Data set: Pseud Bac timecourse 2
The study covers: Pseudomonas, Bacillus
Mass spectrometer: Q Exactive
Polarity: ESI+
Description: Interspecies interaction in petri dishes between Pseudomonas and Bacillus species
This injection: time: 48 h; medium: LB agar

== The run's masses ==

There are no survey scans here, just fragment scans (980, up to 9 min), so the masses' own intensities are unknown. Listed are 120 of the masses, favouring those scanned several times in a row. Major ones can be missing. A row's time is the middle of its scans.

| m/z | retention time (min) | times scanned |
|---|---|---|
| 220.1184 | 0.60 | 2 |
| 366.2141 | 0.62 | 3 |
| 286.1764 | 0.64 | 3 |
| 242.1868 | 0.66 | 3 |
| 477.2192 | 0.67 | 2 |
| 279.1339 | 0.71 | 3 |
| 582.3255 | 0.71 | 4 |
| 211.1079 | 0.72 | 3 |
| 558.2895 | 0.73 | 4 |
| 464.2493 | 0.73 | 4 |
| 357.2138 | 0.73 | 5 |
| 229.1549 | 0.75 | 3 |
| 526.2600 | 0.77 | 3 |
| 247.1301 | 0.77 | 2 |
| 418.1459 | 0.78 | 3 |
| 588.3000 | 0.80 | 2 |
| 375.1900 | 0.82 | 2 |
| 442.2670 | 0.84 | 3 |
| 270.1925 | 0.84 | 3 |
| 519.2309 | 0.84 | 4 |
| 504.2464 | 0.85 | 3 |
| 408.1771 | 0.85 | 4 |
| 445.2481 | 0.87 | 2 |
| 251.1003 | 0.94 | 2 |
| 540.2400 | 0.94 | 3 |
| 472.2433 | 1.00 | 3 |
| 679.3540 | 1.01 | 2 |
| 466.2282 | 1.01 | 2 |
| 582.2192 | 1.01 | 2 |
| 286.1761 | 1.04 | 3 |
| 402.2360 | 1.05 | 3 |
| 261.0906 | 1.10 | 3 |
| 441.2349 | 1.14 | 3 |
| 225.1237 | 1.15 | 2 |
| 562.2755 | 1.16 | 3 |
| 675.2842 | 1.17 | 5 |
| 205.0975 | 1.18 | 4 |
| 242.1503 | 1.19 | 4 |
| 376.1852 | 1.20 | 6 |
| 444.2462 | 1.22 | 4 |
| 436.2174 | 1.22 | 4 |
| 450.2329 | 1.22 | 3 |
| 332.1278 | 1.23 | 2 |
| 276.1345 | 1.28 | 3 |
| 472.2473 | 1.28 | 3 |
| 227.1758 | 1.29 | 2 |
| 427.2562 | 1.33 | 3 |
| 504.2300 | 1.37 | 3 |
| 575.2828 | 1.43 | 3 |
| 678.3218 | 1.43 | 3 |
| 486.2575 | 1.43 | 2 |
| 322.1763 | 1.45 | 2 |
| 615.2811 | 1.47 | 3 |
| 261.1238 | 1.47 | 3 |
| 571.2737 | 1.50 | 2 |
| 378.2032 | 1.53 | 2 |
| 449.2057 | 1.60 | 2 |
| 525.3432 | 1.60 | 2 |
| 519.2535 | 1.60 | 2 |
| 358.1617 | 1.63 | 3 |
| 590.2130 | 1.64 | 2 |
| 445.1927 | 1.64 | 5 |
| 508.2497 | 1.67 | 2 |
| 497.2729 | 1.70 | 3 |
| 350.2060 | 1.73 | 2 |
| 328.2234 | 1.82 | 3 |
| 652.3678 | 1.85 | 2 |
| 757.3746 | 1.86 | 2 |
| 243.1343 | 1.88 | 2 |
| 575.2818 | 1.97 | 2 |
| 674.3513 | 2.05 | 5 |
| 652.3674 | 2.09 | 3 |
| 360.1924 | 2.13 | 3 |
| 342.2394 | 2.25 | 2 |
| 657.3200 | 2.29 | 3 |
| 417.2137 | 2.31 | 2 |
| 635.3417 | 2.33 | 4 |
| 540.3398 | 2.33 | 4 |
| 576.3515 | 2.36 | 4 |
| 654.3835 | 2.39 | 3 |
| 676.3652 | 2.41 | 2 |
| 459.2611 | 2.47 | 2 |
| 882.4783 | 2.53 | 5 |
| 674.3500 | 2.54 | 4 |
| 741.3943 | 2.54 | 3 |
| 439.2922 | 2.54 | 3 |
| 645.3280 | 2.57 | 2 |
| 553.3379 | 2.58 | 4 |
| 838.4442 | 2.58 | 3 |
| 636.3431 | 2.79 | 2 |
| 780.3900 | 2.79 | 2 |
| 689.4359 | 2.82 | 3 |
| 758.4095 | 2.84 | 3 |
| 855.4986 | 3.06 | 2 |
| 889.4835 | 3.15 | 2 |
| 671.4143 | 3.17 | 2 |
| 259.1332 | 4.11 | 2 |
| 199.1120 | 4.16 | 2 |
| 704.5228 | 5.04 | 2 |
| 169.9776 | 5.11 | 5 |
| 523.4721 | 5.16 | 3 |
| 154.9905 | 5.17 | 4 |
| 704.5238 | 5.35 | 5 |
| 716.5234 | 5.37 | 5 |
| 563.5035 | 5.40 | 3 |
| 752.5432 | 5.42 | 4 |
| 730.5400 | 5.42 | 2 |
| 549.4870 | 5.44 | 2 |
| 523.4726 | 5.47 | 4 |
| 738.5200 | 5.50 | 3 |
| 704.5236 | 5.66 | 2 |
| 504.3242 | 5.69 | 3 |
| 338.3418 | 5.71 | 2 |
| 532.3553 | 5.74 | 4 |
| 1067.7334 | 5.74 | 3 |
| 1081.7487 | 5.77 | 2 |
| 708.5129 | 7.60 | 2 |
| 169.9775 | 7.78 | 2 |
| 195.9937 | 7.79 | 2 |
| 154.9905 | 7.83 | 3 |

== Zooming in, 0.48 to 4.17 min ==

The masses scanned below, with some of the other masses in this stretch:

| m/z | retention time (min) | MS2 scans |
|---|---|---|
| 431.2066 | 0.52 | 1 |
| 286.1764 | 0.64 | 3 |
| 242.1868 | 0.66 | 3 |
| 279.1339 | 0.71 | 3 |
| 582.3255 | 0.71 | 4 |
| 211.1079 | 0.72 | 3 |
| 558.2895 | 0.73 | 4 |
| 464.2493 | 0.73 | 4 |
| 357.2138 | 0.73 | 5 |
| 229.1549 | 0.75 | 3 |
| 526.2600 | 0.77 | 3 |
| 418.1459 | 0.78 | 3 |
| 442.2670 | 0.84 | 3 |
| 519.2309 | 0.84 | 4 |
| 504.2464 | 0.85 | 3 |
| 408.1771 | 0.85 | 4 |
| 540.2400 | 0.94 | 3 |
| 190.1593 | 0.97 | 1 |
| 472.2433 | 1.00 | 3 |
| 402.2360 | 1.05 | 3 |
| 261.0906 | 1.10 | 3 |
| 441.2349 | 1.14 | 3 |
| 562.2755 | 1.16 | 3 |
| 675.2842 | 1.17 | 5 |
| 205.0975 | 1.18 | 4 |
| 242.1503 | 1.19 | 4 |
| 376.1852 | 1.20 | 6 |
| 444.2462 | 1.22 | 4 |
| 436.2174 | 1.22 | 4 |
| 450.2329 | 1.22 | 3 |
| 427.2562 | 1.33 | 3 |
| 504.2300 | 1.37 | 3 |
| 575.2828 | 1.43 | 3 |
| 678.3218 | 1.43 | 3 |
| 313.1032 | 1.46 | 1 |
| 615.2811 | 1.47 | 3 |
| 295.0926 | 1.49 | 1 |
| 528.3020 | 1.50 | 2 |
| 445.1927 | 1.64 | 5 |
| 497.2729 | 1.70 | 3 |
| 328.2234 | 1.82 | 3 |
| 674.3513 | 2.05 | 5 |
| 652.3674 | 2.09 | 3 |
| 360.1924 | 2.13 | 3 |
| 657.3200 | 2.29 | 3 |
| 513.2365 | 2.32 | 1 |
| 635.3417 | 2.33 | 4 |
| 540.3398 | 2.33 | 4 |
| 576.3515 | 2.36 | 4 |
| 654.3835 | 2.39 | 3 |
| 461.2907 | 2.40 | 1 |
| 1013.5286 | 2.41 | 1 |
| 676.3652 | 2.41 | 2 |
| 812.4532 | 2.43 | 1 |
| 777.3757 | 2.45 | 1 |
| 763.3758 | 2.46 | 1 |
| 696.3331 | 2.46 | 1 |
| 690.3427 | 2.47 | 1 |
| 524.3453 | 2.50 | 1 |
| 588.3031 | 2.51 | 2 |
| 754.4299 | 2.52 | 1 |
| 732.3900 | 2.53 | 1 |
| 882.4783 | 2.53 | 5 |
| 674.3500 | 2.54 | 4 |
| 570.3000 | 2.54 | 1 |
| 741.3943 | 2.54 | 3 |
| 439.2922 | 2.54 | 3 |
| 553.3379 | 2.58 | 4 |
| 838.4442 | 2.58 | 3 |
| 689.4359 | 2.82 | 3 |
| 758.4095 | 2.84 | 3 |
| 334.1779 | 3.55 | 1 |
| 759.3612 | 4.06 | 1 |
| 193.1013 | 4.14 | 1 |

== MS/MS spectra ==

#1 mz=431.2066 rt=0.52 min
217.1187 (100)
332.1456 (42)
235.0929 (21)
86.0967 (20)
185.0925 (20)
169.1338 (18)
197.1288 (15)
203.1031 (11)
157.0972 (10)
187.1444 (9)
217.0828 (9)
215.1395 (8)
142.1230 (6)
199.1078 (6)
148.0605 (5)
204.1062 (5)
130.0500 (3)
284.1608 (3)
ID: By mass alone: 169.1338 C9H17N2O+, 157.0972 C7H13N2O2+, 142.1230 C8H16NO+, 86.0967 C5H12N+. Commonly read as 86.0967 (leucine or isoleucine immonium), though other structures fit.

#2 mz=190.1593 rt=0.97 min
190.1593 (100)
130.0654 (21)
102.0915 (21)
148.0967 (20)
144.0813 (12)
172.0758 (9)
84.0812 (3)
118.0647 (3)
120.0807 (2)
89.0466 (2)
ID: Ion formula probably C13H20N+.

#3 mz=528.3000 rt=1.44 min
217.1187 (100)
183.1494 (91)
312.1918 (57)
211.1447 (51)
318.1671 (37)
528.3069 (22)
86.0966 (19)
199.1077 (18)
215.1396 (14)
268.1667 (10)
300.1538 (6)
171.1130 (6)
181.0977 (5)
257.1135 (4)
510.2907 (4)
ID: By mass alone: 171.1130 C8H15N2O2+, 86.0966 C5H12N+. Commonly read as 86.0966 (leucine or isoleucine immonium), though other structures fit.

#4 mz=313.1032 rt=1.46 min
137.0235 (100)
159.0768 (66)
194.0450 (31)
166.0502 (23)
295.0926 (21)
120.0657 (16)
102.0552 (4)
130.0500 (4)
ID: Tentatively CC(O)C(NC(=O)CNC(=O)c1cccc(O)c1O)C(=O)O or a related isomer (C13H16N2O7, [M+H]+). Class: Carboxylic acids and derivatives.
Peak formulas, by exact mass:
  102.0552 C4H8NO2+
  120.0657 C4H10NO3+
  137.0235 C7H5O3+
  159.0768 C6H11N2O3+
  166.0502 C8H8NO3+
  194.0450 C9H8NO4+
  295.0926 C13H15N2O6+ loss of H2O

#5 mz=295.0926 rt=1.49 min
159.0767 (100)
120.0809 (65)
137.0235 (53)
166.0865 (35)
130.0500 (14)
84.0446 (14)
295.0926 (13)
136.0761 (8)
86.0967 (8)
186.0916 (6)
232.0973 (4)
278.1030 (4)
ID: Appears at about the same time as scan 4, and the two masses fit one molecule, C13H16N2O7, as [M+H]+ there and [M+H-H2O]+ here. So this ion is probably C13H15N2O6+.
Peak formulas, by exact mass:
  84.0446 C4H6NO+
  120.0809 C8H10N+
  130.0500 C5H8NO3+
  136.0761 C8H10NO+
  137.0235 C7H5O3+
  159.0767 C6H11N2O3+
  166.0865 C9H12NO2+
  186.0916 C12H12NO+
  295.0926 precursor

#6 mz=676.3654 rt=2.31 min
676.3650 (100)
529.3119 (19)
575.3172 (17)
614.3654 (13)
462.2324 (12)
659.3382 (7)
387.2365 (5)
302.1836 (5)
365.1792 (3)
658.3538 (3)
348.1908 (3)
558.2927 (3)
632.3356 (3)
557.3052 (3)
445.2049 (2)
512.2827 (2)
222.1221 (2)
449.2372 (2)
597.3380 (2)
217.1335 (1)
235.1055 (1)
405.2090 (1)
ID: Tentatively CCC(C)C(NC(=O)C(N)CC(N)=O)C(=O)N1CCCC1C(=O)N1CCCC1C(=O)NC(CC(C)C)C(=O)NC(C(=O)O)C(C)O or a related isomer (C30H51N7O9, [M+Na]+). Class: Polypeptides.
Peak formulas, by exact mass:
  217.1335 C13H17N2O+
  222.1221 C9H17N3NaO2+
  557.3052 C26H42N6NaO6+
  597.3380 C29H46N6NaO6+ loss of CH5NO3
  614.3654 C29H49N7NaO6+ loss of CH2O3
  658.3538 C30H49N7NaO8+ loss of H2O
  659.3382 C30H48N6NaO9+ loss of NH3
  676.3650 precursor

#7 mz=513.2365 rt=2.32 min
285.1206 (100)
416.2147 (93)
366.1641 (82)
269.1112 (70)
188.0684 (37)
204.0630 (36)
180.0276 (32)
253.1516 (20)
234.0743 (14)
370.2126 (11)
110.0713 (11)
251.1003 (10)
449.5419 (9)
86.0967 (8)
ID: By mass alone: 110.0713 C5H8N3+, 86.0967 C5H12N+.

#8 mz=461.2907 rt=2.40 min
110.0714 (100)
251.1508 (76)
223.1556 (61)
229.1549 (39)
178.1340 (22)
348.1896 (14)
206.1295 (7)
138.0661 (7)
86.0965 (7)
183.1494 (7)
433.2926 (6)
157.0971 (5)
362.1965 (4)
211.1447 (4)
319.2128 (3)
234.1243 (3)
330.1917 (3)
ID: By mass alone: 157.0971 C7H13N2O2+, 138.0661 C6H8N3O+, 110.0714 C5H8N3+, 86.0965 C5H12N+. Commonly read as 110.0714 (histidine immonium), though other structures fit.

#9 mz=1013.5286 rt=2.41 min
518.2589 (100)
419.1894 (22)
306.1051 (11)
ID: Ion formula probably C46H74N10NaO14+.

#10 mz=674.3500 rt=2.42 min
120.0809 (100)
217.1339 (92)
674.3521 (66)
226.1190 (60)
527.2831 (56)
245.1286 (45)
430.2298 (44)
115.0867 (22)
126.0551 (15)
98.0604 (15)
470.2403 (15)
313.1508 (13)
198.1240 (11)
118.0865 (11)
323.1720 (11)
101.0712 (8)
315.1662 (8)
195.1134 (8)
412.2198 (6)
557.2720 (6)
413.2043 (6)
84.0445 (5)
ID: [M+H]+ of C32H47N7O9; probably CC(C)C(NC(=O)C(CO)NC(=O)C(CCC(N)=O)NC(=O)C1CCCN1C(=O)C1CCCN1C(=O)C(N)Cc1ccccc1)C(=O)O or a near isomer. Class: Polypeptides.
Peak formulas, by exact mass:
  84.0445 C4H6NO+
  98.0604 C5H8NO+
  101.0712 C4H9N2O+
  115.0867 C5H11N2O+
  118.0865 C5H12NO2+
  120.0809 C8H10N+
  126.0551 C6H8NO2+
  195.1134 C10H15N2O2+
  198.1240 C9H16N3O2+
  217.1339 C13H17N2O+
  226.1190 C10H16N3O3+
  245.1286 C14H17N2O2+
  323.1720 C15H23N4O4+
  412.2198 C18H30N5O6+
  413.2043 C18H29N4O7+
  430.2298 C18H32N5O7+
  527.2831 C23H39N6O8+
  557.2720 C27H37N6O7+
  674.3521 precursor

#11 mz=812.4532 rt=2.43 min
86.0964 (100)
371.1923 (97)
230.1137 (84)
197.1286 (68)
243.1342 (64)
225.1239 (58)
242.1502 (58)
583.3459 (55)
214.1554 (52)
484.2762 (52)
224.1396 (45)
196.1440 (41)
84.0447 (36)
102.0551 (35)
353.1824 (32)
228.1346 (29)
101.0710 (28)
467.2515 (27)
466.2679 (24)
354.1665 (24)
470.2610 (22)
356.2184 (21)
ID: Ion C36H62N9O12+, likely [M+H]+ of C36H61N9O12; structure open. Class: Carboxylic acids and derivatives.
Peak formulas, by exact mass:
  84.0447 C4H6NO+
  86.0964 C5H12N+
  101.0710 C4H9N2O+
  102.0551 C4H8NO2+
  196.1440 C10H18N3O+
  197.1286 C10H17N2O2+
  214.1554 C10H20N3O2+
  224.1396 C11H18N3O2+
  225.1239 C11H17N2O3+
  228.1346 C10H18N3O3+
  230.1137 C9H16N3O4+
  242.1502 C11H20N3O3+
  243.1342 C11H19N2O4+
  467.2515 C22H35N4O7+

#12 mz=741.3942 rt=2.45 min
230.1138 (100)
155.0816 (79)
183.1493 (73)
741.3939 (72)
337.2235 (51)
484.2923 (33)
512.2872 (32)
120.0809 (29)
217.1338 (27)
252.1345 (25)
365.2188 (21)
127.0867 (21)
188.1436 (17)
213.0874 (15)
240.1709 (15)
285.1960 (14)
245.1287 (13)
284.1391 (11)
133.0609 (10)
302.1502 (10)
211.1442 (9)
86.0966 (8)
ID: Ion C36H53N8O9+, likely [M+H]+ of C36H52N8O9; structure open.
Chance of each structure for C36H52N8O9 [M+H]+:
  CCC(C)C(NC(=O)C1CCCN1C(=O)CNC(=O)C1CCCN1C(=O)C(N)Cc1ccccc1)C(=O)N1CCCC1C(=O)NC(CC(N)=O)C(=O)O (0.47)
  other (0.53)
Peak formulas, by exact mass:
  86.0966 C5H12N+
  120.0809 C8H10N+
  127.0867 C6H11N2O+
  133.0609 C4H9N2O3+
  155.0816 C7H11N2O2+
  183.1493 C10H19N2O+
  188.1436 C13H18N+
  211.1442 C11H19N2O2+
  213.0874 C9H13N2O4+
  217.1338 C13H17N2O+
  230.1138 C9H16N3O4+
  240.1709 C12H22N3O2+
  245.1287 C14H17N2O2+
  252.1345 C12H18N3O3+
  284.1391 C16H18N3O2+
  285.1960 C18H25N2O+
  302.1502 C16H20N3O3+
  741.3939 precursor

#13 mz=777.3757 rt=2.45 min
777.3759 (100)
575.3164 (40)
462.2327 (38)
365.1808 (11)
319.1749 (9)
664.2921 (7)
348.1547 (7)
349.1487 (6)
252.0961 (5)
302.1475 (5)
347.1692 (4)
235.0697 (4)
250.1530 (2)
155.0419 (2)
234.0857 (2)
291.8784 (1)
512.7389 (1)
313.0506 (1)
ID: Ion C33H54N8NaO12+, likely [M+Na]+ of C33H54N8O12; structure open.
Peak formulas, by exact mass:
  234.0857 C9H13N3NaO3+
  250.1530 C11H21N3NaO2+
  302.1475 C14H21N3NaO3+
  777.3759 precursor

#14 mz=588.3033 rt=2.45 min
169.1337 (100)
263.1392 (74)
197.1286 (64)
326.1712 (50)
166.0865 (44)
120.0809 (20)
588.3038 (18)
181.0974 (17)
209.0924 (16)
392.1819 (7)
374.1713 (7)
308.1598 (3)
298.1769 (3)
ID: [M+H]+ of C29H41N5O8; probably CC(C)C(NC(=O)C1CCCN1)C(=O)NC(CCC(=O)O)C(=O)N1CCCC1C(=O)NC(Cc1ccccc1)C(=O)O or a near isomer. Class: Polypeptides.
Peak formulas, by exact mass:
  120.0809 C8H10N+
  166.0865 C9H12NO2+
  169.1337 C9H17N2O+
  181.0974 C9H13N2O2+
  197.1286 C10H17N2O2+
  209.0924 C10H13N2O3+
  263.1392 C14H19N2O3+
  326.1712 C15H24N3O5+
  374.1713 C19H24N3O5+
  392.1819 C19H26N3O6+
  588.3038 precursor

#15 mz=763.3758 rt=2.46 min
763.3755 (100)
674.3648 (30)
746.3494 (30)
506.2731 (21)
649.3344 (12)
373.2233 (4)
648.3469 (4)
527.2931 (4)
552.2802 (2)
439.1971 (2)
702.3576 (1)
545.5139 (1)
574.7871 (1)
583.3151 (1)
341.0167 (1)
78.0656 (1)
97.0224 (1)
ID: Ion C36H52N8NaO9+, likely [M+Na]+ of C36H52N8O9; structure open.
Peak formulas, by exact mass:
  648.3469 C32H47N7NaO6+
  702.3576 C35H49N7NaO7+ loss of CH3NO2
  746.3494 C36H49N7NaO9+ loss of NH3
  763.3755 precursor

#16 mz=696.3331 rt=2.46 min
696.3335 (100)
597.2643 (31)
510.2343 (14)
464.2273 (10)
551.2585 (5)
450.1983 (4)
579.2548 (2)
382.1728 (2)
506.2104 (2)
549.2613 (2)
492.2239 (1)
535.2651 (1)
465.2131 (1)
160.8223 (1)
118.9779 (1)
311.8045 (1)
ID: Appears at about the same time as scan 10, and together they fit one molecule, C32H47N7O9, as [M+H]+ there and [M+Na]+ here. Tentatively CC(C)C(NC(=O)C(CO)NC(=O)C(CCC(N)=O)NC(=O)C1CCCN1C(=O)C1CCCN1C(=O)C(N)Cc1ccccc1)C(=O)O or a related isomer (C32H47N7O9, [M+Na]+).
Peak formulas, by exact mass:
  506.2104 C22H33N3NaO9+
  551.2585 C26H36N6NaO6+
  597.2643 C27H38N6NaO8+ loss of C5H9NO
  696.3335 precursor

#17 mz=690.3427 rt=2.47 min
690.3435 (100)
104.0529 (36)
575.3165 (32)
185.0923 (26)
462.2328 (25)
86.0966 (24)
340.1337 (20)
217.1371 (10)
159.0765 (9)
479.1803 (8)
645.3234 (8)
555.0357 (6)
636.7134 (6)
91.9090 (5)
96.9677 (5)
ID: Ion C30H49N7NaO10+, likely [M+Na]+ of C30H49N7O10; structure open. This scan alone may not settle the call.
Peak formulas, by exact mass:
  86.0966 C5H12N+
  159.0765 C6H11N2O3+
  185.0923 C8H13N2O3+
  479.1803 C23H29NO10+•
  575.3165 C26H44N6NaO7+
  645.3234 C29H46N6NaO9+ loss of CH3NO
  690.3435 precursor

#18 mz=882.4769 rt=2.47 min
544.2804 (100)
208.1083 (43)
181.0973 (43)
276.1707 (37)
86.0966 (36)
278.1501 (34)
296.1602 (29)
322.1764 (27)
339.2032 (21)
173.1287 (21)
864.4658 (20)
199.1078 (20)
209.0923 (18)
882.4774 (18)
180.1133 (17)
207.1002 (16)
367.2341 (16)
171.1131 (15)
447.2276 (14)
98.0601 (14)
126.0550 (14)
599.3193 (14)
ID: Neutral losses: H2O to 864.4658. By mass alone: 173.1287 C8H17N2O2+, 171.1131 C8H15N2O2+, 126.0550 C6H8NO2+, 98.0601 C5H8NO+, 86.0966 C5H12N+. Commonly read as 86.0966 (leucine or isoleucine immonium), though other structures fit.

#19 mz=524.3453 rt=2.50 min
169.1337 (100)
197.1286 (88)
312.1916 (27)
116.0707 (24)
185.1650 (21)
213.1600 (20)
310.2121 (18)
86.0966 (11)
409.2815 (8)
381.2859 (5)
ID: Tentatively CC(C)CC(NC(=O)C(N)C(C)C)C(=O)N1CCCC1C(=O)NC(C(=O)N1CCCC1C(=O)O)C(C)C or a related isomer (C26H45N5O6, [M+H]+). Class: Polypeptides.
Peak formulas, by exact mass:
  86.0966 C5H12N+
  116.0707 C5H10NO2+
  169.1337 C9H17N2O+
  185.1650 C10H21N2O+
  197.1286 C10H17N2O2+
  213.1600 C11H21N2O2+
  310.2121 C16H28N3O3+
  312.1916 C15H26N3O4+
  381.2859 C20H37N4O3+
  409.2815 C21H37N4O4+

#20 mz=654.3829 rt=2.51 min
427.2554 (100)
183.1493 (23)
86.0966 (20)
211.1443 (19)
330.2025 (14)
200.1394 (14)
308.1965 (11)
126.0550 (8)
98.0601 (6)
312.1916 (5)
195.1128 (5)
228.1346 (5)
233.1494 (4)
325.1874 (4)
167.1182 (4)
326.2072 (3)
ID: Appears at about the same time as scan 6, and together they fit one molecule, C30H51N7O9, as [M+Na]+ there and [M+H]+ here. Tentatively CCC(C)C(NC(=O)C(N)CC(N)=O)C(=O)N1CCCC1C(=O)N1CCCC1C(=O)NC(CC(C)C)C(=O)NC(C(=O)O)C(C)O or a related isomer (C30H51N7O9, [M+H]+). Class: Polypeptides.
Peak formulas, by exact mass:
  86.0966 C5H12N+
  98.0601 C5H8NO+
  126.0550 C6H8NO2+
  183.1493 C10H19N2O+
  195.1128 C10H15N2O2+
  200.1394 C9H18N3O2+
  211.1443 C11H19N2O2+
  228.1346 C10H18N3O3+
  233.1494 C10H21N2O4+
  308.1965 C16H26N3O3+
  312.1916 C15H26N3O4+
  325.1874 C15H25N4O4+
  330.2025 C15H28N3O5+
  427.2554 C20H35N4O6+

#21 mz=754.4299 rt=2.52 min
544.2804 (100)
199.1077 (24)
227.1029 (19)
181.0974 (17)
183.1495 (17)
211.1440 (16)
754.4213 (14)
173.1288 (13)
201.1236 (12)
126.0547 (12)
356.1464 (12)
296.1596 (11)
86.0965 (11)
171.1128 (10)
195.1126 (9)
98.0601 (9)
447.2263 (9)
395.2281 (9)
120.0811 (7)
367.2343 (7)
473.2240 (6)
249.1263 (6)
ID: By mass alone: 173.1288 C8H17N2O2+, 171.1128 C8H15N2O2+, 120.0811 C8H10N+, 98.0601 C5H8NO+, 86.0965 C5H12N+.

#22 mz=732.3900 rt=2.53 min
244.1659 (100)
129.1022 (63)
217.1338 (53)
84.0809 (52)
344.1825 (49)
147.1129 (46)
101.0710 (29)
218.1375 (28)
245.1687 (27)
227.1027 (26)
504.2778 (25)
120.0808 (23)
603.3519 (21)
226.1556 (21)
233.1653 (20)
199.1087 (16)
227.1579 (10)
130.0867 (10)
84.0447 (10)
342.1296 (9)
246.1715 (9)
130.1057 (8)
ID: By mass alone: 147.1129 C6H15N2O2+, 130.0867 C6H12NO2+, 129.1022 C6H13N2O+, 120.0808 C8H10N+, 101.0710 C4H9N2O+, 84.0809 C5H10N+, 84.0447 C4H6NO+. Commonly read as 120.0808 (phenylalanine immonium), 84.0809 (lysine or pipecolate immonium), though other structures fit.

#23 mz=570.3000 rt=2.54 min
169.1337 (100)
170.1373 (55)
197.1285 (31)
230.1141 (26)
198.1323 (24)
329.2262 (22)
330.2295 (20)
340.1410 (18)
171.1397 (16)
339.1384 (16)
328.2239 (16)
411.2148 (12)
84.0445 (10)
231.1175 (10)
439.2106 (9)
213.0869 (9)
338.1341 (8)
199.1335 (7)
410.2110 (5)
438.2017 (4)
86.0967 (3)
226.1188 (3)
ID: By mass alone: 169.1337 C9H17N2O+, 84.0445 C4H6NO+.

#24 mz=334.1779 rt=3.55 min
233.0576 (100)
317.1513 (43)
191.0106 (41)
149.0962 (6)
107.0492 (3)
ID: Ion C15H29NO5P+, likely [M+NH4]+ of C15H25O5P; structure open.
Peak formulas, by exact mass:
  149.0962 C10H13O+
  191.0106 C6H8O5P+
  233.0576 C9H14O5P+
  317.1513 C15H26O5P+ loss of NH3

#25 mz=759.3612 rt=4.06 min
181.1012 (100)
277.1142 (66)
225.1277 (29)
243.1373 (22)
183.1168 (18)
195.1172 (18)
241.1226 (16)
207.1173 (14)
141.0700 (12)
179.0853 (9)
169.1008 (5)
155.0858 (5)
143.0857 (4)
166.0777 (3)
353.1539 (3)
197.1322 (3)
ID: By mass alone: 169.1008 C13H13+, 155.0858 C12H11+, 141.0700 C11H9+.

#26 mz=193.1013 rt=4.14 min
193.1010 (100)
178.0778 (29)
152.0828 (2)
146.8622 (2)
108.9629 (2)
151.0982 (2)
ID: Ion formula probably C15H13+.
Peak formulas, by exact mass:
  178.0778 C14H10+•
  193.1010 precursor

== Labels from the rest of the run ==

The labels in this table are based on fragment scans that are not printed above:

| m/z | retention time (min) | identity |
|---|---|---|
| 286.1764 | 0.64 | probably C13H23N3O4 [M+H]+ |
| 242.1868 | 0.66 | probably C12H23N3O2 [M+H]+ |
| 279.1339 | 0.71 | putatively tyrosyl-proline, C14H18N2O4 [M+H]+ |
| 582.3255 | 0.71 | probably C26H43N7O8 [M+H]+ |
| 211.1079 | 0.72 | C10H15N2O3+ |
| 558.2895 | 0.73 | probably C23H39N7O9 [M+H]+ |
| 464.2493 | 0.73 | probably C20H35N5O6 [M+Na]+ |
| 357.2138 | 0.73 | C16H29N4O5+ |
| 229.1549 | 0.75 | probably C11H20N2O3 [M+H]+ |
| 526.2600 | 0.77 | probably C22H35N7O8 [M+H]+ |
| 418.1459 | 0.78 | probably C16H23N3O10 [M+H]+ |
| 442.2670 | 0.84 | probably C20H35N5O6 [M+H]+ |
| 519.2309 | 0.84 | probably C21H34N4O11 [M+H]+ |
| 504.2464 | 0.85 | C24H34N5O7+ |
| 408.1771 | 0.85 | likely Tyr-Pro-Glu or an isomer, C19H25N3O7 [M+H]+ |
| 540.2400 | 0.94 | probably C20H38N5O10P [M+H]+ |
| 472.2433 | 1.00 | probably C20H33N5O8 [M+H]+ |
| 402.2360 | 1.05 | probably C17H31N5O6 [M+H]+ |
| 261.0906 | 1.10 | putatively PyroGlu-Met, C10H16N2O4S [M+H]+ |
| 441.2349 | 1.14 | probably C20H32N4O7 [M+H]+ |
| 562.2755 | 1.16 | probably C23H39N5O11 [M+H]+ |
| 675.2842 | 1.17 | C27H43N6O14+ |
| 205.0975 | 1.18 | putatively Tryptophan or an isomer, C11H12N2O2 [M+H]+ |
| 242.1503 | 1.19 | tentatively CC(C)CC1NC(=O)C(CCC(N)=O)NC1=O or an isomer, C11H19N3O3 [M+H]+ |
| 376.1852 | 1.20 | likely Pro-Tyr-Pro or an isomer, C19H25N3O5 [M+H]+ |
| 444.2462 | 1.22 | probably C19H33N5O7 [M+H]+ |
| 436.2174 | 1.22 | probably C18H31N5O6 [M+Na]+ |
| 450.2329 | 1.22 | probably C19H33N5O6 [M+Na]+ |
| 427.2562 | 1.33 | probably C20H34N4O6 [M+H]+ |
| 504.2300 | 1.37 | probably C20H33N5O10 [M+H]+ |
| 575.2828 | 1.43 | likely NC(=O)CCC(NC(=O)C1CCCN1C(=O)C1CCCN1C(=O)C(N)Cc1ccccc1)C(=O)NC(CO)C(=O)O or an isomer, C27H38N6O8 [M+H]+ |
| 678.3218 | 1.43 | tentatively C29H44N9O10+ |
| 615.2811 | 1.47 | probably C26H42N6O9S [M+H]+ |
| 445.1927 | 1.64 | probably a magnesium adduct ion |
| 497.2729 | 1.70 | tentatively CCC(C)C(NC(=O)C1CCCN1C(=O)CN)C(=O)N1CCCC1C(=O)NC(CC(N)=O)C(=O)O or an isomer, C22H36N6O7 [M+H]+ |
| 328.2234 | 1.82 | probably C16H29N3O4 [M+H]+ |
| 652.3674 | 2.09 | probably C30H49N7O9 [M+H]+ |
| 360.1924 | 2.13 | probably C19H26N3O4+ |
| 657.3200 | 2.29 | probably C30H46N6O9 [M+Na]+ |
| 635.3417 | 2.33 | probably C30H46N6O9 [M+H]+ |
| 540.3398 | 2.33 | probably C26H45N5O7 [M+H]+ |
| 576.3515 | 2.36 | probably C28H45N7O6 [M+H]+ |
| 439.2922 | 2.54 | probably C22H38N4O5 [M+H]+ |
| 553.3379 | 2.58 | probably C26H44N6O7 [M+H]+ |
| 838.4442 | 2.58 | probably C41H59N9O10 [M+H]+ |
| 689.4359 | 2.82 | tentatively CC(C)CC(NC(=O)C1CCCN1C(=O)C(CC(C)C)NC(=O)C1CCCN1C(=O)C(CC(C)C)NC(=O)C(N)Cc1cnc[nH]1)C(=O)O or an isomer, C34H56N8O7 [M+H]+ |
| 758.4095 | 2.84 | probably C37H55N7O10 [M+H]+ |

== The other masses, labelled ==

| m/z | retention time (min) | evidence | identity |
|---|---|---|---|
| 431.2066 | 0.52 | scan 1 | not assigned |
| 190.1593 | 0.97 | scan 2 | tentatively C13H20N+ |
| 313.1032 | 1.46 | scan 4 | tentatively CC(O)C(NC(=O)CNC(=O)c1cccc(O)c1O)C(=O)O or an isomer, C13H16N2O7 [M+H]+ |
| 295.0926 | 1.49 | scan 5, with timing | probably [M+H-H2O]+ of the molecule that gives 313.1032 (tentatively CC(O)C(NC(=O)CNC(=O)c1cccc(O)c1O)C(=O)O or an isomer) |
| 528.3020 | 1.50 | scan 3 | not assigned |
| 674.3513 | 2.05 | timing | probably [M+Na]+ of the molecule that gives 652.3674 (C30H49N7O9) |
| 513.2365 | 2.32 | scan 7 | not assigned |
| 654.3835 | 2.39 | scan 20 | tentatively CCC(C)C(NC(=O)C(N)CC(N)=O)C(=O)N1CCCC1C(=O)N1CCCC1C(=O)NC(CC(C)C)C(=O)NC(C(=O)O)C(C)O or an isomer, C30H51N7O9 [M+H]+ |
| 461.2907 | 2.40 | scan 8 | not assigned |
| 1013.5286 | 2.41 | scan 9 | tentatively C46H74N10NaO14+ |
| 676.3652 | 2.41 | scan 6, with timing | probably [M+Na]+ of the molecule that gives 654.3835 (C30H51N7O9) |
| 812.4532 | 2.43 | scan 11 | probably C36H61N9O12 [M+H]+ |
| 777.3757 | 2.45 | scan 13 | probably C33H54N8O12 [M+Na]+ |
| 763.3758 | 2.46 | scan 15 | probably C36H52N8O9 [M+Na]+ |
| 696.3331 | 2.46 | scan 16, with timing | probably [M+Na]+ of the molecule that gives 674.3500 (C32H47N7O9) |
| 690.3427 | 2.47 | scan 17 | probably C30H49N7O10 [M+Na]+ |
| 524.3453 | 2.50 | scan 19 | tentatively CC(C)CC(NC(=O)C(N)C(C)C)C(=O)N1CCCC1C(=O)NC(C(=O)N1CCCC1C(=O)O)C(C)C or an isomer, C26H45N5O6 [M+H]+ |
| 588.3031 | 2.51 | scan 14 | likely CC(C)C(NC(=O)C1CCCN1)C(=O)NC(CCC(=O)O)C(=O)N1CCCC1C(=O)NC(Cc1ccccc1)C(=O)O or an isomer, C29H41N5O8 [M+H]+ |
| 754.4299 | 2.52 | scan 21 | not assigned |
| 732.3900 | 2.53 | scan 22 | not assigned |
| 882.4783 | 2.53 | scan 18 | not assigned |
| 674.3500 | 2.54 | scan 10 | likely CC(C)C(NC(=O)C(CO)NC(=O)C(CCC(N)=O)NC(=O)C1CCCN1C(=O)C1CCCN1C(=O)C(N)Cc1ccccc1)C(=O)O or an isomer, C32H47N7O9 [M+H]+ |
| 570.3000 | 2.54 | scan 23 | not assigned |
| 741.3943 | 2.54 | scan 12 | probably C36H52N8O9 [M+H]+ |
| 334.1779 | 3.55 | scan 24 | probably C15H25O5P [M+NH4]+ |
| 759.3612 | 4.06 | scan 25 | not assigned |
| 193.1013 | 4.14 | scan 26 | tentatively C15H13+ |

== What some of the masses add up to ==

- At 1.46 min, 2 masses probably come from one molecule, tentatively CC(O)C(NC(=O)CNC(=O)c1cccc(O)c1O)C(=O)O or an isomer (C13H16N2O7): 313.1032 [M+H]+ and 295.0926 [M+H-H2O]+.
- At 2.09 min, 2 masses probably come from one molecule, C30H49N7O9: 652.3674 [M+H]+ and 674.3513 [M+Na]+.
- At 2.39 min, 2 masses probably come from one molecule, tentatively CCC(C)C(NC(=O)C(N)CC(N)=O)C(=O)N1CCCC1C(=O)N1CCCC1C(=O)NC(CC(C)C)C(=O)NC(C(=O)O)C(C)O or an isomer (C30H51N7O9): 654.3835 [M+H]+ and 676.3652 [M+Na]+.
- At 2.54 min, 2 masses probably come from one molecule, likely CC(C)C(NC(=O)C(CO)NC(=O)C(CCC(N)=O)NC(=O)C1CCCN1C(=O)C1CCCN1C(=O)C(N)Cc1ccccc1)C(=O)O or an isomer (C32H47N7O9): 674.3500 [M+H]+ and 696.3331 [M+Na]+.